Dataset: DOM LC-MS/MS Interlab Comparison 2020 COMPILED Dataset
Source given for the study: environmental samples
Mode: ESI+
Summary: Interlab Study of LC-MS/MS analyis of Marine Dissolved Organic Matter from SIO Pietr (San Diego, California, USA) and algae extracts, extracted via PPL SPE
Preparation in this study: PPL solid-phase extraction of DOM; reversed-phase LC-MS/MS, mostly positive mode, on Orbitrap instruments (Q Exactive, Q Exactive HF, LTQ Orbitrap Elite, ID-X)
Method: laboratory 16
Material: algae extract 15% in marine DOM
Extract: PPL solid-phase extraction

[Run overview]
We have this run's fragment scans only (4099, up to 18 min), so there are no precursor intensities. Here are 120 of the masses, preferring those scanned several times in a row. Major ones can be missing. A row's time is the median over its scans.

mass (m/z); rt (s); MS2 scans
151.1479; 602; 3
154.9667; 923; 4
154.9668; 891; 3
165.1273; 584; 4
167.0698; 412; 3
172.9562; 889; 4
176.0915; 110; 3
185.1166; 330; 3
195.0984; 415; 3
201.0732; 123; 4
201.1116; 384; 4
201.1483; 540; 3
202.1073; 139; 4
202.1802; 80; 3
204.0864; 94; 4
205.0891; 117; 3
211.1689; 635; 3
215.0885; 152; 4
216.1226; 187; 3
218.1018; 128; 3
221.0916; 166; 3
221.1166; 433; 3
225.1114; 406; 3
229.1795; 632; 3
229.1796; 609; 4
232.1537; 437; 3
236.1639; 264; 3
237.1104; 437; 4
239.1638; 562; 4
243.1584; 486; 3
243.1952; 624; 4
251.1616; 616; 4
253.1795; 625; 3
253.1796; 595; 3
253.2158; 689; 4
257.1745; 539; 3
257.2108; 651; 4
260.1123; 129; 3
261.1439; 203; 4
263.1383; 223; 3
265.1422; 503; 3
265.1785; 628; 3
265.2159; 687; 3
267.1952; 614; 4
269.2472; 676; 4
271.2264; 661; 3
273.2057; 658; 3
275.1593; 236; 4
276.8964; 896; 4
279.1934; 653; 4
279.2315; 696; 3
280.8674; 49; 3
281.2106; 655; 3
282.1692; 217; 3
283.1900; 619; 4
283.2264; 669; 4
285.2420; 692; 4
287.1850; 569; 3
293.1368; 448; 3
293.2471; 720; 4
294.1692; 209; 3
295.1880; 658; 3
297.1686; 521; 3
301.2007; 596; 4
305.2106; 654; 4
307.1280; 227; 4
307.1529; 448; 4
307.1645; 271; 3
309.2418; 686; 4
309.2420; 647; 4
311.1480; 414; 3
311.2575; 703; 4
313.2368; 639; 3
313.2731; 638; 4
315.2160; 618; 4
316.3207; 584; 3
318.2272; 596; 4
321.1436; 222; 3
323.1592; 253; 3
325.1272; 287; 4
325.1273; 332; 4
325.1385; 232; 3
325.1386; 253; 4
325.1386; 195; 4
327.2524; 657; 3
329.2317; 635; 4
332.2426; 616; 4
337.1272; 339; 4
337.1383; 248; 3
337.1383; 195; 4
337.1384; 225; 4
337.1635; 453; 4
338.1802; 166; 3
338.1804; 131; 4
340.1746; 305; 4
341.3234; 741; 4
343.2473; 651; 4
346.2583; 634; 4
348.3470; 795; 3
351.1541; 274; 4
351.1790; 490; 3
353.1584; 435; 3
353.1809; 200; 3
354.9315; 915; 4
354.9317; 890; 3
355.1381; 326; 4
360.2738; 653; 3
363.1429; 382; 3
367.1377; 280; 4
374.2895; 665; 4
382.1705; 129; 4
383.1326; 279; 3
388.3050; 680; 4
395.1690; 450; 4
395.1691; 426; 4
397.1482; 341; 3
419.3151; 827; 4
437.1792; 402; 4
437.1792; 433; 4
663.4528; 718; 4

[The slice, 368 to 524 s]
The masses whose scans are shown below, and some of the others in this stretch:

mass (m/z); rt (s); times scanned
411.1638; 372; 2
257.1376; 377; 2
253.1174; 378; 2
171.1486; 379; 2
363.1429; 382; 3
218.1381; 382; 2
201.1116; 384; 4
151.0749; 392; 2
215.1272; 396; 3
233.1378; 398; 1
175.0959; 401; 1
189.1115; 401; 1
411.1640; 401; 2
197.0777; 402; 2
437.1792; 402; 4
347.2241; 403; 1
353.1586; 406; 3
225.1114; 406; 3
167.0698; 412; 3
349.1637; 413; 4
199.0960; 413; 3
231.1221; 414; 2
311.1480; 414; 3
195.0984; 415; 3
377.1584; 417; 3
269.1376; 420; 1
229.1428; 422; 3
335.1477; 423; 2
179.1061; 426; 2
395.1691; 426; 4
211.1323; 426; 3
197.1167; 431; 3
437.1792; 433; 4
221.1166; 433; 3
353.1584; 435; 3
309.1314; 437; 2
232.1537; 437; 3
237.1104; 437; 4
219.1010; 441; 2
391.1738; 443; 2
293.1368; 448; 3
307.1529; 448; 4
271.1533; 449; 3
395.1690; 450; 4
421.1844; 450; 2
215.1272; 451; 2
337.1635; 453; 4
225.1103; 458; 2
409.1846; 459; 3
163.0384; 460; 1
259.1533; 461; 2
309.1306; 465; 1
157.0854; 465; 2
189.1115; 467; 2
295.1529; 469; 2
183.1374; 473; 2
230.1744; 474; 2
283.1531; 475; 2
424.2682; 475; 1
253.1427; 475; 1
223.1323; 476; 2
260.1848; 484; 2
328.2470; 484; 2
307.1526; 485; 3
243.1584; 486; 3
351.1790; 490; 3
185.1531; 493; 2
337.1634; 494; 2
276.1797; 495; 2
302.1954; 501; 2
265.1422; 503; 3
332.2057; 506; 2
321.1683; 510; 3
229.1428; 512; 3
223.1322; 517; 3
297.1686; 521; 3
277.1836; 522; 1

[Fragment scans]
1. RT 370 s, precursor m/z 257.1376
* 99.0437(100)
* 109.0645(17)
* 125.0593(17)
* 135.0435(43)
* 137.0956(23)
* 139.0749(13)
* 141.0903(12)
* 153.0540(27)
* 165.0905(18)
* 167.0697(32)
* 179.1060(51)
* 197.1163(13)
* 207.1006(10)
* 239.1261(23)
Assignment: Likely formula C13H20O5 ([M+H]+, ion C13H21O5+).
Peak assignments: 207.1006 C12H15O3+; 197.1163 C11H17O3+; 179.1060 C11H15O2+; 167.0697 C9H11O3+; 165.0905 C10H13O2+; 153.0540 C8H9O3+; 141.0903 C8H13O2+; 139.0749 C8H11O2+; 137.0956 C9H13O+; 135.0435 C8H7O2+; 125.0593 C7H9O2+; 109.0645 C7H9O+; 99.0437 C5H7O2+

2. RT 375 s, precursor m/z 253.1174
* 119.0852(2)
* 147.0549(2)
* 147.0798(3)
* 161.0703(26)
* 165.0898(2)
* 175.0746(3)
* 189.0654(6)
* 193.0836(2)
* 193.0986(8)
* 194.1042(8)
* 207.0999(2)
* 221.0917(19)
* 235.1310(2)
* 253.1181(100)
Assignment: Likely formula C12H16N2O4 ([M+H]+, ion C12H17N2O4+).
Peak assignments: 253.1181 precursor; 221.0917 C11H13N2O3+; 194.1042 C10H14N2O2+•; 189.0654 C10H9N2O2+; 175.0746 C11H11O2+; 165.0898 C10H13O2+; 161.0703 C9H9N2O+; 147.0798 C10H11O+; 147.0549 C8H7N2O+; 119.0852 C9H11+

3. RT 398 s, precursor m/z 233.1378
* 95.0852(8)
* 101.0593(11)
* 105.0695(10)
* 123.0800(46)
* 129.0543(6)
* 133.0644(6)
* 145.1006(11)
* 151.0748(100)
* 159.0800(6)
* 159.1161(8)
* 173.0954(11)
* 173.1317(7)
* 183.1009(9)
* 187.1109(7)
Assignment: Likely formula C11H20O5 ([M+H]+, ion C11H21O5+).
Peak assignments: 183.1009 C10H15O3+; 151.0748 C9H11O2+; 133.0644 C9H9O+; 129.0543 C6H9O3+; 123.0800 C8H11O+; 105.0695 C8H9+; 101.0593 C5H9O2+; 95.0852 C7H11+

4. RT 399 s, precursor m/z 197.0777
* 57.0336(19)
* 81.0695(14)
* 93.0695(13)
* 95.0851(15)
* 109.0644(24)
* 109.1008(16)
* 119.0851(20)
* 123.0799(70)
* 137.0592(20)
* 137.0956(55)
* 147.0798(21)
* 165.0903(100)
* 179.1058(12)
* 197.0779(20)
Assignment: Tentative composition C8H14NaO4+. A better scan would help confirm this.

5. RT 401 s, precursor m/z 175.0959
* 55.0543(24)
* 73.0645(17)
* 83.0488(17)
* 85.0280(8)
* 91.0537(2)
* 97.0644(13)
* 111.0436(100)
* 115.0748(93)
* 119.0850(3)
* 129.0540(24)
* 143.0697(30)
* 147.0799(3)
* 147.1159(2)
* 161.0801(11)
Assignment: [M+H]+ of C8H14O4; a weak lead is Dimethyl adipate, COC(=O)CCCCC(=O)OC or something close to it. Likely class: Fatty Acyls.
Candidates for C8H14O4 [M+H]+, with the chance of each: Dimethyl adipate, COC(=O)CCCCC(=O)OC: 0.44; other: 0.56
Peak assignments: 161.0801 C7H13O4+; 143.0697 C7H11O3+; 129.0540 C6H9O3+; 115.0748 C6H11O2+; 111.0436 C6H7O2+; 97.0644 C6H9O+; 85.0280 C4H5O2+; 83.0488 C5H7O+; 73.0645 C4H9O+; 55.0543 C4H7+

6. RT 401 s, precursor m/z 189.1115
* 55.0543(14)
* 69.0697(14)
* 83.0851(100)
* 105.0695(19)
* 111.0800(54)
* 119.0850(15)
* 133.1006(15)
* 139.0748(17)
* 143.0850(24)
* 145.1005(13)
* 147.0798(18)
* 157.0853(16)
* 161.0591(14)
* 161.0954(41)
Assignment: Likely formula C9H16O4 ([M+H]+, ion C9H17O4+).
Candidates for C9H16O4 [M+H]+, with the chance of each: Suberic acid monomethyl ester, COC(=O)CCCCCCC(=O)O: 0.08; Azelaic acid, O=C(O)CCCCCCCC(=O)O: 0.04; other: 0.88
Peak assignments: 157.0853 C8H13O3+; 139.0748 C8H11O2+; 111.0800 C7H11O+; 105.0695 C8H9+; 83.0851 C6H11+; 69.0697 C5H9+; 55.0543 C4H7+

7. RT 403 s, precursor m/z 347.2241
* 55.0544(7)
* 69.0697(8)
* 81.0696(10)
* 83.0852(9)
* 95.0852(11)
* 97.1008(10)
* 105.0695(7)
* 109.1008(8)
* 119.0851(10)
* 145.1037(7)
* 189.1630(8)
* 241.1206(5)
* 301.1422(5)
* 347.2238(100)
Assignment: Formula only (level 4): C18H34O4S, [M+H]+.
Peak assignments: 347.2238 precursor; 189.1630 C14H21+; 145.1037 C8H17S+; 119.0851 C9H11+; 109.1008 C8H13+; 105.0695 C8H9+; 97.1008 C7H13+; 95.0852 C7H11+; 83.0852 C6H11+; 81.0696 C6H9+; 69.0697 C5H9+; 55.0544 C4H7+

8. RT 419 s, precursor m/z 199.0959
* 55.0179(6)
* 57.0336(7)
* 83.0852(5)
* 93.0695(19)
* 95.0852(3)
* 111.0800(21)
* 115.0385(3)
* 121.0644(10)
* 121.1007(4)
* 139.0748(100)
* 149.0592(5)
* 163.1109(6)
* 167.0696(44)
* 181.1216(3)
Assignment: Likely formula C10H14O4 ([M+H]+, ion C10H15O4+).
Peak assignments: 167.0696 C9H11O3+; 149.0592 C9H9O2+; 139.0748 C8H11O2+; 121.0644 C8H9O+; 111.0800 C7H11O+; 93.0695 C7H9+; 83.0852 C6H11+; 57.0336 C3H5O+; 55.0179 C3H3O+

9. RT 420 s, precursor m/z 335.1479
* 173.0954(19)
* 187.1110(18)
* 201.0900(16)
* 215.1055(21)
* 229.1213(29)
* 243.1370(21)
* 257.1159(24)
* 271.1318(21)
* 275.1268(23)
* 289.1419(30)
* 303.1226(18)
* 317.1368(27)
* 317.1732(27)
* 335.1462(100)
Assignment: The ion is C18H23O6+.
Peak assignments: 335.1462 precursor; 317.1368 C18H21O5+; 303.1226 C17H19O5+; 289.1419 C17H21O4+; 275.1268 C16H19O4+; 271.1318 C17H19O3+; 257.1159 C16H17O3+; 243.1370 C16H19O2+; 229.1213 C15H17O2+; 215.1055 C14H15O2+; 201.0900 C13H13O2+; 187.1110 C13H15O+; 173.0954 C12H13O+

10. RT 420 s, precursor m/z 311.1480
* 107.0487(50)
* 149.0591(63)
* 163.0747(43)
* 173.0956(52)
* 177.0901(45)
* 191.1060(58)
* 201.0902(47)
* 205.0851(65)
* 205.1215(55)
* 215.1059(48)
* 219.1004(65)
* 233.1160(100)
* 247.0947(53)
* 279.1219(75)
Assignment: Likely formula C16H22O6 ([M+H]+, ion C16H23O6+).
Peak assignments: 279.1219 C15H19O5+; 233.1160 C14H17O3+; 219.1004 C13H15O3+; 215.1059 C14H15O2+; 205.1215 C13H17O2+; 205.0851 C12H13O3+; 201.0902 C13H13O2+; 191.1060 C12H15O2+; 177.0901 C11H13O2+; 173.0956 C12H13O+; 163.0747 C10H11O2+; 149.0591 C9H9O2+; 107.0487 C7H7O+

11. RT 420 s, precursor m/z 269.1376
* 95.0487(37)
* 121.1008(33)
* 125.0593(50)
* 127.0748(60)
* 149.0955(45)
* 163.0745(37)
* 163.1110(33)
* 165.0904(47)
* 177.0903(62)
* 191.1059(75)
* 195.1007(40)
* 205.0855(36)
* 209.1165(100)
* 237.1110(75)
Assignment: The ion is C14H21O5+.
Peak assignments: 237.1110 C13H17O4+; 209.1165 C12H17O3+; 205.0855 C12H13O3+; 195.1007 C11H15O3+; 191.1059 C12H15O2+; 177.0903 C11H13O2+; 165.0904 C10H13O2+; 163.1110 C11H15O+; 163.0745 C10H11O2+; 149.0955 C10H13O+; 127.0748 C7H11O2+; 125.0593 C7H9O2+; 121.1008 C9H13+; 95.0487 C6H7O+

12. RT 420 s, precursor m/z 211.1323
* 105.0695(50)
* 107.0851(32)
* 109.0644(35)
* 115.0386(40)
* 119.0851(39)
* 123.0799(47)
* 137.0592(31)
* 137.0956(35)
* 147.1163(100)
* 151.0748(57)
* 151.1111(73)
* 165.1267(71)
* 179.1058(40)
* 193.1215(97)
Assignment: Likely formula C12H18O3 ([M+H]+, ion C12H19O3+).
Peak assignments: 193.1215 C12H17O2+; 179.1058 C11H15O2+; 165.1267 C11H17O+; 151.1111 C10H15O+; 151.0748 C9H11O2+; 147.1163 C11H15+; 137.0956 C9H13O+; 137.0592 C8H9O2+; 123.0799 C8H11O+; 119.0851 C9H11+; 115.0386 C5H7O3+; 109.0644 C7H9O+; 107.0851 C8H11+; 105.0695 C8H9+

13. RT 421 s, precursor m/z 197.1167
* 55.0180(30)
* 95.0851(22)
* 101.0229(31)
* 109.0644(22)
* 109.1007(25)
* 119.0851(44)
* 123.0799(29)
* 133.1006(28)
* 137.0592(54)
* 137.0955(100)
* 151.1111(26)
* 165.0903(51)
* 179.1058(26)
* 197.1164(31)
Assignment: The ion is C11H17O3+.
Peak assignments: 197.1164 precursor; 179.1058 C11H15O2+; 165.0903 C10H13O2+; 151.1111 C10H15O+; 137.0955 C9H13O+; 137.0592 C8H9O2+; 133.1006 C10H13+; 123.0799 C8H11O+; 119.0851 C9H11+; 109.1007 C8H13+; 109.0644 C7H9O+; 101.0229 C4H5O3+; 95.0851 C7H11+; 55.0180 C3H3O+

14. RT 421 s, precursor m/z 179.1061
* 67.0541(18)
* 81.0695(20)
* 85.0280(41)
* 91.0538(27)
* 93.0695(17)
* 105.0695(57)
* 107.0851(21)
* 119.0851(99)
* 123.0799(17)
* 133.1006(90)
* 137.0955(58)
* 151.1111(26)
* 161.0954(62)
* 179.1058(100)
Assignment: The ion is C11H15O2+.
Peak assignments: 179.1058 precursor; 161.0954 C11H13O+; 151.1111 C10H15O+; 137.0955 C9H13O+; 133.1006 C10H13+; 123.0799 C8H11O+; 119.0851 C9H11+; 107.0851 C8H11+; 105.0695 C8H9+; 93.0695 C7H9+; 91.0538 C7H7+; 85.0280 C4H5O2+; 81.0695 C6H9+; 67.0541 C5H7+

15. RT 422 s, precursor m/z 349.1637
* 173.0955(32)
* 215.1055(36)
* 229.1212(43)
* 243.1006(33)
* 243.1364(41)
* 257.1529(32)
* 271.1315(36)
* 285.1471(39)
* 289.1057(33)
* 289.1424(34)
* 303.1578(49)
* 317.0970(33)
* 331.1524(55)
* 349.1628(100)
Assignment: The ion is C19H25O6+.
Peak assignments: 349.1628 precursor; 331.1524 C19H23O5+; 303.1578 C18H23O4+; 289.1424 C17H21O4+; 289.1057 C16H17O5+; 285.1471 C18H21O3+; 271.1315 C17H19O3+; 257.1529 C17H21O2+; 243.1364 C16H19O2+; 243.1006 C15H15O3+; 229.1212 C15H17O2+; 215.1055 C14H15O2+; 173.0955 C12H13O+

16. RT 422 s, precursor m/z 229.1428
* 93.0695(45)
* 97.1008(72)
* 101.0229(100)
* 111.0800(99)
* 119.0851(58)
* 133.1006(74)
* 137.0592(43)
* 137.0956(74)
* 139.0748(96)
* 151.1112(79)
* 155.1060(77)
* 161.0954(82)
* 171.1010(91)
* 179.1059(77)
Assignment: The ion is C12H21O4+.
Peak assignments: 179.1059 C11H15O2+; 171.1010 C9H15O3+; 161.0954 C11H13O+; 155.1060 C9H15O2+; 151.1112 C10H15O+; 139.0748 C8H11O2+; 137.0956 C9H13O+; 133.1006 C10H13+; 119.0851 C9H11+; 111.0800 C7H11O+; 101.0229 C4H5O3+; 97.1008 C7H13+; 93.0695 C7H9+

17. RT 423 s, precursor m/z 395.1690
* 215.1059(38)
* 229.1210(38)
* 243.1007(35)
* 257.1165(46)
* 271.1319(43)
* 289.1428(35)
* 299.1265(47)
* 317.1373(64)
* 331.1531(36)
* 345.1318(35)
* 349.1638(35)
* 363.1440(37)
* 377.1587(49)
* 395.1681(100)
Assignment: Likely formula C20H26O8 ([M+H]+, ion C20H27O8+).
Peak assignments: 395.1681 precursor; 377.1587 C20H25O7+; 363.1440 C19H23O7+; 349.1638 C19H25O6+; 345.1318 C19H21O6+; 331.1531 C19H23O5+; 317.1373 C18H21O5+; 299.1265 C18H19O4+; 289.1428 C17H21O4+; 271.1319 C17H19O3+; 257.1165 C16H17O3+; 243.1007 C15H15O3+; 229.1210 C15H17O2+; 215.1059 C14H15O2+

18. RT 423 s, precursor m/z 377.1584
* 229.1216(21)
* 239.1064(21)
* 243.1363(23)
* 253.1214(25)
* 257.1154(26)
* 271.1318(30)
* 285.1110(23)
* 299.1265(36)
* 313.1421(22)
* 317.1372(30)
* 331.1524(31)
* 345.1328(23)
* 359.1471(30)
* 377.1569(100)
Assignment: The ion is C20H25O7+.
Peak assignments: 377.1569 precursor; 359.1471 C20H23O6+; 345.1328 C19H21O6+; 331.1524 C19H23O5+; 317.1372 C18H21O5+; 313.1421 C19H21O4+; 299.1265 C18H19O4+; 285.1110 C17H17O4+; 271.1318 C17H19O3+; 253.1214 C17H17O2+; 239.1064 C16H15O2+; 229.1216 C15H17O2+

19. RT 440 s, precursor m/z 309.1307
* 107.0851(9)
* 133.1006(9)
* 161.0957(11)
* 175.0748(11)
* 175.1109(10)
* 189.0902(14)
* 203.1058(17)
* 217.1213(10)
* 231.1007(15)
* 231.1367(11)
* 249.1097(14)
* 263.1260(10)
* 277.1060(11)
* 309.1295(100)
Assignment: The ion is C14H22NaO6+. This ion alone may not settle the call.
Peak assignments: 309.1295 precursor; 249.1097 C12H18NaO4+; 231.1007 C14H15O3+; 217.1213 C14H17O2+; 203.1058 C13H15O2+; 189.0902 C12H13O2+; 175.1109 C12H15O+; 175.0748 C11H11O2+; 161.0957 C11H13O+; 133.1006 C10H13+; 107.0851 C8H11+

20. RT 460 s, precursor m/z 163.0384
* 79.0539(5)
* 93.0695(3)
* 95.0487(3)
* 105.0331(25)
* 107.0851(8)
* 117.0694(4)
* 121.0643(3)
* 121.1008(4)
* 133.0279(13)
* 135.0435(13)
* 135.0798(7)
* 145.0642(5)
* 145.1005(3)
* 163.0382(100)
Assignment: The ion is C9H7O3+.
Peak assignments: 163.0382 precursor; 135.0435 C8H7O2+; 133.0279 C8H5O2+; 105.0331 C7H5O+; 79.0539 C6H7+

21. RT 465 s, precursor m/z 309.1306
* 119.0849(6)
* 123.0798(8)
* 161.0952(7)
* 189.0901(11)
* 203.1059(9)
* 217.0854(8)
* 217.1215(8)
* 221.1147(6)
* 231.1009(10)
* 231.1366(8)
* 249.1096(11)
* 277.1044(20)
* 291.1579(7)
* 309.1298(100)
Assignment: The ion is C14H22NaO6+. This ion alone may not settle the call.
Peak assignments: 309.1298 precursor; 277.1044 C13H18NaO5+; 249.1096 C12H18NaO4+; 231.1009 C14H15O3+; 221.1147 C11H18NaO3+; 217.1215 C14H17O2+; 217.0854 C13H13O3+; 203.1059 C13H15O2+; 189.0901 C12H13O2+; 161.0952 C11H13O+; 123.0798 C8H11O+; 119.0849 C9H11+

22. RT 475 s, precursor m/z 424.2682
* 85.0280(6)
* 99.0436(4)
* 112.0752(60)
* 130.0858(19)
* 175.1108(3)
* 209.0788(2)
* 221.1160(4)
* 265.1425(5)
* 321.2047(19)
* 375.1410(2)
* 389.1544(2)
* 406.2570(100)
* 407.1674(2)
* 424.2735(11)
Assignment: Likely formula C23H37NO6 ([M+H]+, ion C23H38NO6+).
Peak assignments: 406.2570 C23H36NO5+; 321.2047 C19H29O4+; 265.1425 C15H21O4+; 221.1160 C13H17O3+; 130.0858 C6H12NO2+; 112.0752 C6H10NO+; 99.0436 C5H7O2+; 85.0280 C4H5O2+

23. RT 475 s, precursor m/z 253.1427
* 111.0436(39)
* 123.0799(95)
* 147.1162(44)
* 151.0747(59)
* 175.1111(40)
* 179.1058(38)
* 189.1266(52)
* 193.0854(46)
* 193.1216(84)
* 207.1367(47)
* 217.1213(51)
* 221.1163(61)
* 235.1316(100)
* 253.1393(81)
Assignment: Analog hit: artemisinin | CC1CCC2C(C)C(=O)OC3OC4(C)CCC1C32OO4 | [M+H-H2O]+ | delta -12.0000 | -C. That gives C14H21O4+. Treat the relationship as a lead only.
Peak assignments: 235.1316 C14H19O3+; 217.1213 C14H17O2+; 207.1367 C13H19O2+; 193.1216 C12H17O2+; 189.1266 C13H17O+; 179.1058 C11H15O2+; 175.1111 C12H15O+; 151.0747 C9H11O2+; 147.1162 C11H15+; 123.0799 C8H11O+

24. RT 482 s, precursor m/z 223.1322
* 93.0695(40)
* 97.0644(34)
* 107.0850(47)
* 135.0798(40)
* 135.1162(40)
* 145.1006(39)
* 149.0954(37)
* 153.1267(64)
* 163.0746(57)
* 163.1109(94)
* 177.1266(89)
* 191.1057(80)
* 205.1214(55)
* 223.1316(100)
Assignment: Level 3: related to the [M+H]+ ion of Eremofortin B, CC(C)=C1CC2(C)C(=CC1=O)C1OC1C(O)C2C, with -C2H2 (-26.0157 Da). Ion C13H19O3+, neutral C13H18O3. Treat the relationship as a lead only.
Peak assignments: 223.1316 precursor; 205.1214 C13H17O2+; 191.1057 C12H15O2+; 177.1266 C12H17O+; 163.1109 C11H15O+; 163.0746 C10H11O2+; 149.0954 C10H13O+; 145.1006 C11H13+; 135.1162 C10H15+; 135.0798 C9H11O+; 107.0850 C8H11+; 97.0644 C6H9O+; 93.0695 C7H9+

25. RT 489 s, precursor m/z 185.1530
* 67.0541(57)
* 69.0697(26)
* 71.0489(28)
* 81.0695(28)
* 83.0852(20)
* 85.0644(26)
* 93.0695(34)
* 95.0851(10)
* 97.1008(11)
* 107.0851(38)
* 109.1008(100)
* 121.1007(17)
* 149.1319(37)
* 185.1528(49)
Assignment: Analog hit: 3-hydroxy-4-decenoic acid | CCCCCC=CC(O)CC(=O)O | [M+H-H2O]+ | delta +16.0313 | +CH4. That gives C11H21O2+. Treat the relationship as a lead only.
Peak assignments: 185.1528 precursor; 149.1319 C11H17+; 121.1007 C9H13+; 109.1008 C8H13+; 107.0851 C8H11+; 97.1008 C7H13+; 95.0851 C7H11+; 93.0695 C7H9+; 85.0644 C5H9O+; 83.0852 C6H11+; 81.0695 C6H9+; 71.0489 C4H7O+; 69.0697 C5H9+; 67.0541 C5H7+

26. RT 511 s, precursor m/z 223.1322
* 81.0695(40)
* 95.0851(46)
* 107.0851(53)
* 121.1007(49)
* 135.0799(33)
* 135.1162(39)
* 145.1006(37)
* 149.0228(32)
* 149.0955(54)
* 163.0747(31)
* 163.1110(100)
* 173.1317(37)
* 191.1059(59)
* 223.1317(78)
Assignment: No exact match. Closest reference: Eremofortin B, CC(C)=C1CC2(C)C(=CC1=O)C1OC1C(O)C2C ([M+H]+ 249.1485), shifted by -26.0157 (-C2H2). Likely C13H18O3, observed as [M+H]+. The formula is firmer than the structure.
Peak assignments: 223.1317 precursor; 191.1059 C12H15O2+; 163.1110 C11H15O+; 163.0747 C10H11O2+; 149.0955 C10H13O+; 145.1006 C11H13+; 135.1162 C10H15+; 135.0799 C9H11O+; 121.1007 C9H13+; 107.0851 C8H11+; 95.0851 C7H11+; 81.0695 C6H9+

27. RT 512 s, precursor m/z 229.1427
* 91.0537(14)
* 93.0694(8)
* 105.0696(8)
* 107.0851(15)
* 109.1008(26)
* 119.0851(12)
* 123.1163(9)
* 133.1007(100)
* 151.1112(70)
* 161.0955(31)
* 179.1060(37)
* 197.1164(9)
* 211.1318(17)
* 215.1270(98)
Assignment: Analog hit: 10-Methoxy-10-oxodecanoic acid | COC(=O)CCCCCCCCC(=O)O | [M+H]+ | delta +12.0000 | +C. So [M+H]+ of C12H20O4. The scaffold is a hypothesis.
Peak assignments: 215.1270 C11H19O4+; 197.1164 C11H17O3+; 179.1060 C11H15O2+; 161.0955 C11H13O+; 151.1112 C10H15O+; 133.1007 C10H13+; 123.1163 C9H15+; 119.0851 C9H11+; 109.1008 C8H13+; 107.0851 C8H11+; 105.0696 C8H9+; 93.0694 C7H9+; 91.0537 C7H7+

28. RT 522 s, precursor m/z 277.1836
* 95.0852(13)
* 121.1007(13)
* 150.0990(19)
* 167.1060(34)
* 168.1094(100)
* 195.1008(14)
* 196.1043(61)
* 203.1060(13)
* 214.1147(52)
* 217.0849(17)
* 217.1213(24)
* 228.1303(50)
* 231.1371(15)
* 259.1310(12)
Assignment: The ion is C13H26NO5+. What was isolated is the M+1 isotope of that ion.

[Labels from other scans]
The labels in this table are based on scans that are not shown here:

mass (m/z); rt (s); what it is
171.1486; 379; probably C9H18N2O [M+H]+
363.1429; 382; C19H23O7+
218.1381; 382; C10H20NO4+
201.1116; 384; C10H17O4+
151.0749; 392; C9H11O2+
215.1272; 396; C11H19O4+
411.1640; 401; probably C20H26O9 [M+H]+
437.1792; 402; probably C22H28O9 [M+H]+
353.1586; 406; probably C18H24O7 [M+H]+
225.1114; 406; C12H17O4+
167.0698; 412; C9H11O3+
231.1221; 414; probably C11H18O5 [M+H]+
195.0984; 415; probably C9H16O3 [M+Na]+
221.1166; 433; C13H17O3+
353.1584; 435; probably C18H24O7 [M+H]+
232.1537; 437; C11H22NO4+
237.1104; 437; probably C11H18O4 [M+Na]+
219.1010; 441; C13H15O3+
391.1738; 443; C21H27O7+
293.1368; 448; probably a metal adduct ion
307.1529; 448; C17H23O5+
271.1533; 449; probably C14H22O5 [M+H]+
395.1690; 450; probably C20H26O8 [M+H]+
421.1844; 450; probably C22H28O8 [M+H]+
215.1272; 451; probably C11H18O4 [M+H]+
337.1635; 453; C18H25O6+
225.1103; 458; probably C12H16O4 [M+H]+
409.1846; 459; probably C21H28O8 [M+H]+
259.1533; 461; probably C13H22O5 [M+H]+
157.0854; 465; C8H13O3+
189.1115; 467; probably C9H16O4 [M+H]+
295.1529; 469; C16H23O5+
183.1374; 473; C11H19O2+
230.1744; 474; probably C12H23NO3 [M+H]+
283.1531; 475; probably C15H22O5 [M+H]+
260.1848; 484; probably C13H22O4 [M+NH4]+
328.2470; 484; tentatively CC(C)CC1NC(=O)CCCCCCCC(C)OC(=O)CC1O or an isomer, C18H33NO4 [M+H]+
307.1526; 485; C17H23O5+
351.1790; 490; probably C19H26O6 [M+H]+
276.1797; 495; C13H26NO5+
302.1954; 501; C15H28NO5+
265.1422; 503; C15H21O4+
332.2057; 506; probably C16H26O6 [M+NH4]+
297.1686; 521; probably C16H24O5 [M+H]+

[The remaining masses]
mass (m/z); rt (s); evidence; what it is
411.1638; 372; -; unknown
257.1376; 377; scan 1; probably C13H20O5 [M+H]+
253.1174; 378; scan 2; probably C12H16N2O4 [M+H]+
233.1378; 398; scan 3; probably C11H20O5 [M+H]+
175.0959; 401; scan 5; tentatively Dimethyl adipate or an isomer, C8H14O4 [M+H]+, usually a lab contaminant
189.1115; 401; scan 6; probably C9H16O4 [M+H]+
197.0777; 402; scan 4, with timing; probably [M+Na]+ of the molecule that gives 175.0959 (tentatively Dimethyl adipate or an isomer), usually a lab contaminant
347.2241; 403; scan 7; probably C18H34O4S [M+H]+
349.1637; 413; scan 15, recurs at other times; C19H25O6+ (perhaps background, or a peak's tail)
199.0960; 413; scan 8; probably C10H14O4 [M+H]+
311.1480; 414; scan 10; probably C16H22O6 [M+H]+
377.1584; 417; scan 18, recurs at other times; C20H25O7+ (perhaps background, or a peak's tail)
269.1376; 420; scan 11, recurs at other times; C14H21O5+ (perhaps background, or a peak's tail)
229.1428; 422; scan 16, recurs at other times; C12H21O4+ (perhaps background, or a peak's tail)
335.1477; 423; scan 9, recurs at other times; C18H23O6+ (perhaps background, or a peak's tail)
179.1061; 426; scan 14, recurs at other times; C11H15O2+ (perhaps background, or a peak's tail)
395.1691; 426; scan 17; probably C20H26O8 [M+H]+
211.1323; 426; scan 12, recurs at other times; probably C12H18O3 [M+H]+ (perhaps background, or a peak's tail)
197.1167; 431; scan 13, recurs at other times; C11H17O3+ (perhaps background, or a peak's tail)
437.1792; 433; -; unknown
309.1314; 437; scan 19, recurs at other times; probably C14H22NaO6+ (perhaps background, or a peak's tail)
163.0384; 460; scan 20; C9H7O3+
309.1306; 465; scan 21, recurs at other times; probably C14H22NaO6+ (perhaps background, or a peak's tail)
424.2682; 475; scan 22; probably C23H37NO6 [M+H]+
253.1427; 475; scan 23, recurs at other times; C14H21O4+ (perhaps background, or a peak's tail)
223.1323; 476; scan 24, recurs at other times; probably C13H18O3 [M+H]+ (perhaps background, or a peak's tail)
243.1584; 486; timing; probably [M+H]+ of the molecule that gives 260.1848 (C13H22O4)
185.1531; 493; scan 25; C11H21O2+
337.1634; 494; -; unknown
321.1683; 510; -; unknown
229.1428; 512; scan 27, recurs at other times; probably C12H20O4 [M+H]+ (perhaps background, or a peak's tail)
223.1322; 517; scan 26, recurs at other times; probably C13H18O3 [M+H]+ (perhaps background, or a peak's tail)
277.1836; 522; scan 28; perhaps an isotope peak of C13H26NO5+

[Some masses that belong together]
- At 401 s, 2 masses probably come from one molecule, tentatively Dimethyl adipate or an isomer (C8H14O4), usually a lab contaminant: 175.0959 [M+H]+ and 197.0777 [M+Na]+.
- At 484 s, 2 masses probably come from one molecule, C13H22O4: 260.1848 [M+NH4]+ and 243.1584 [M+H]+.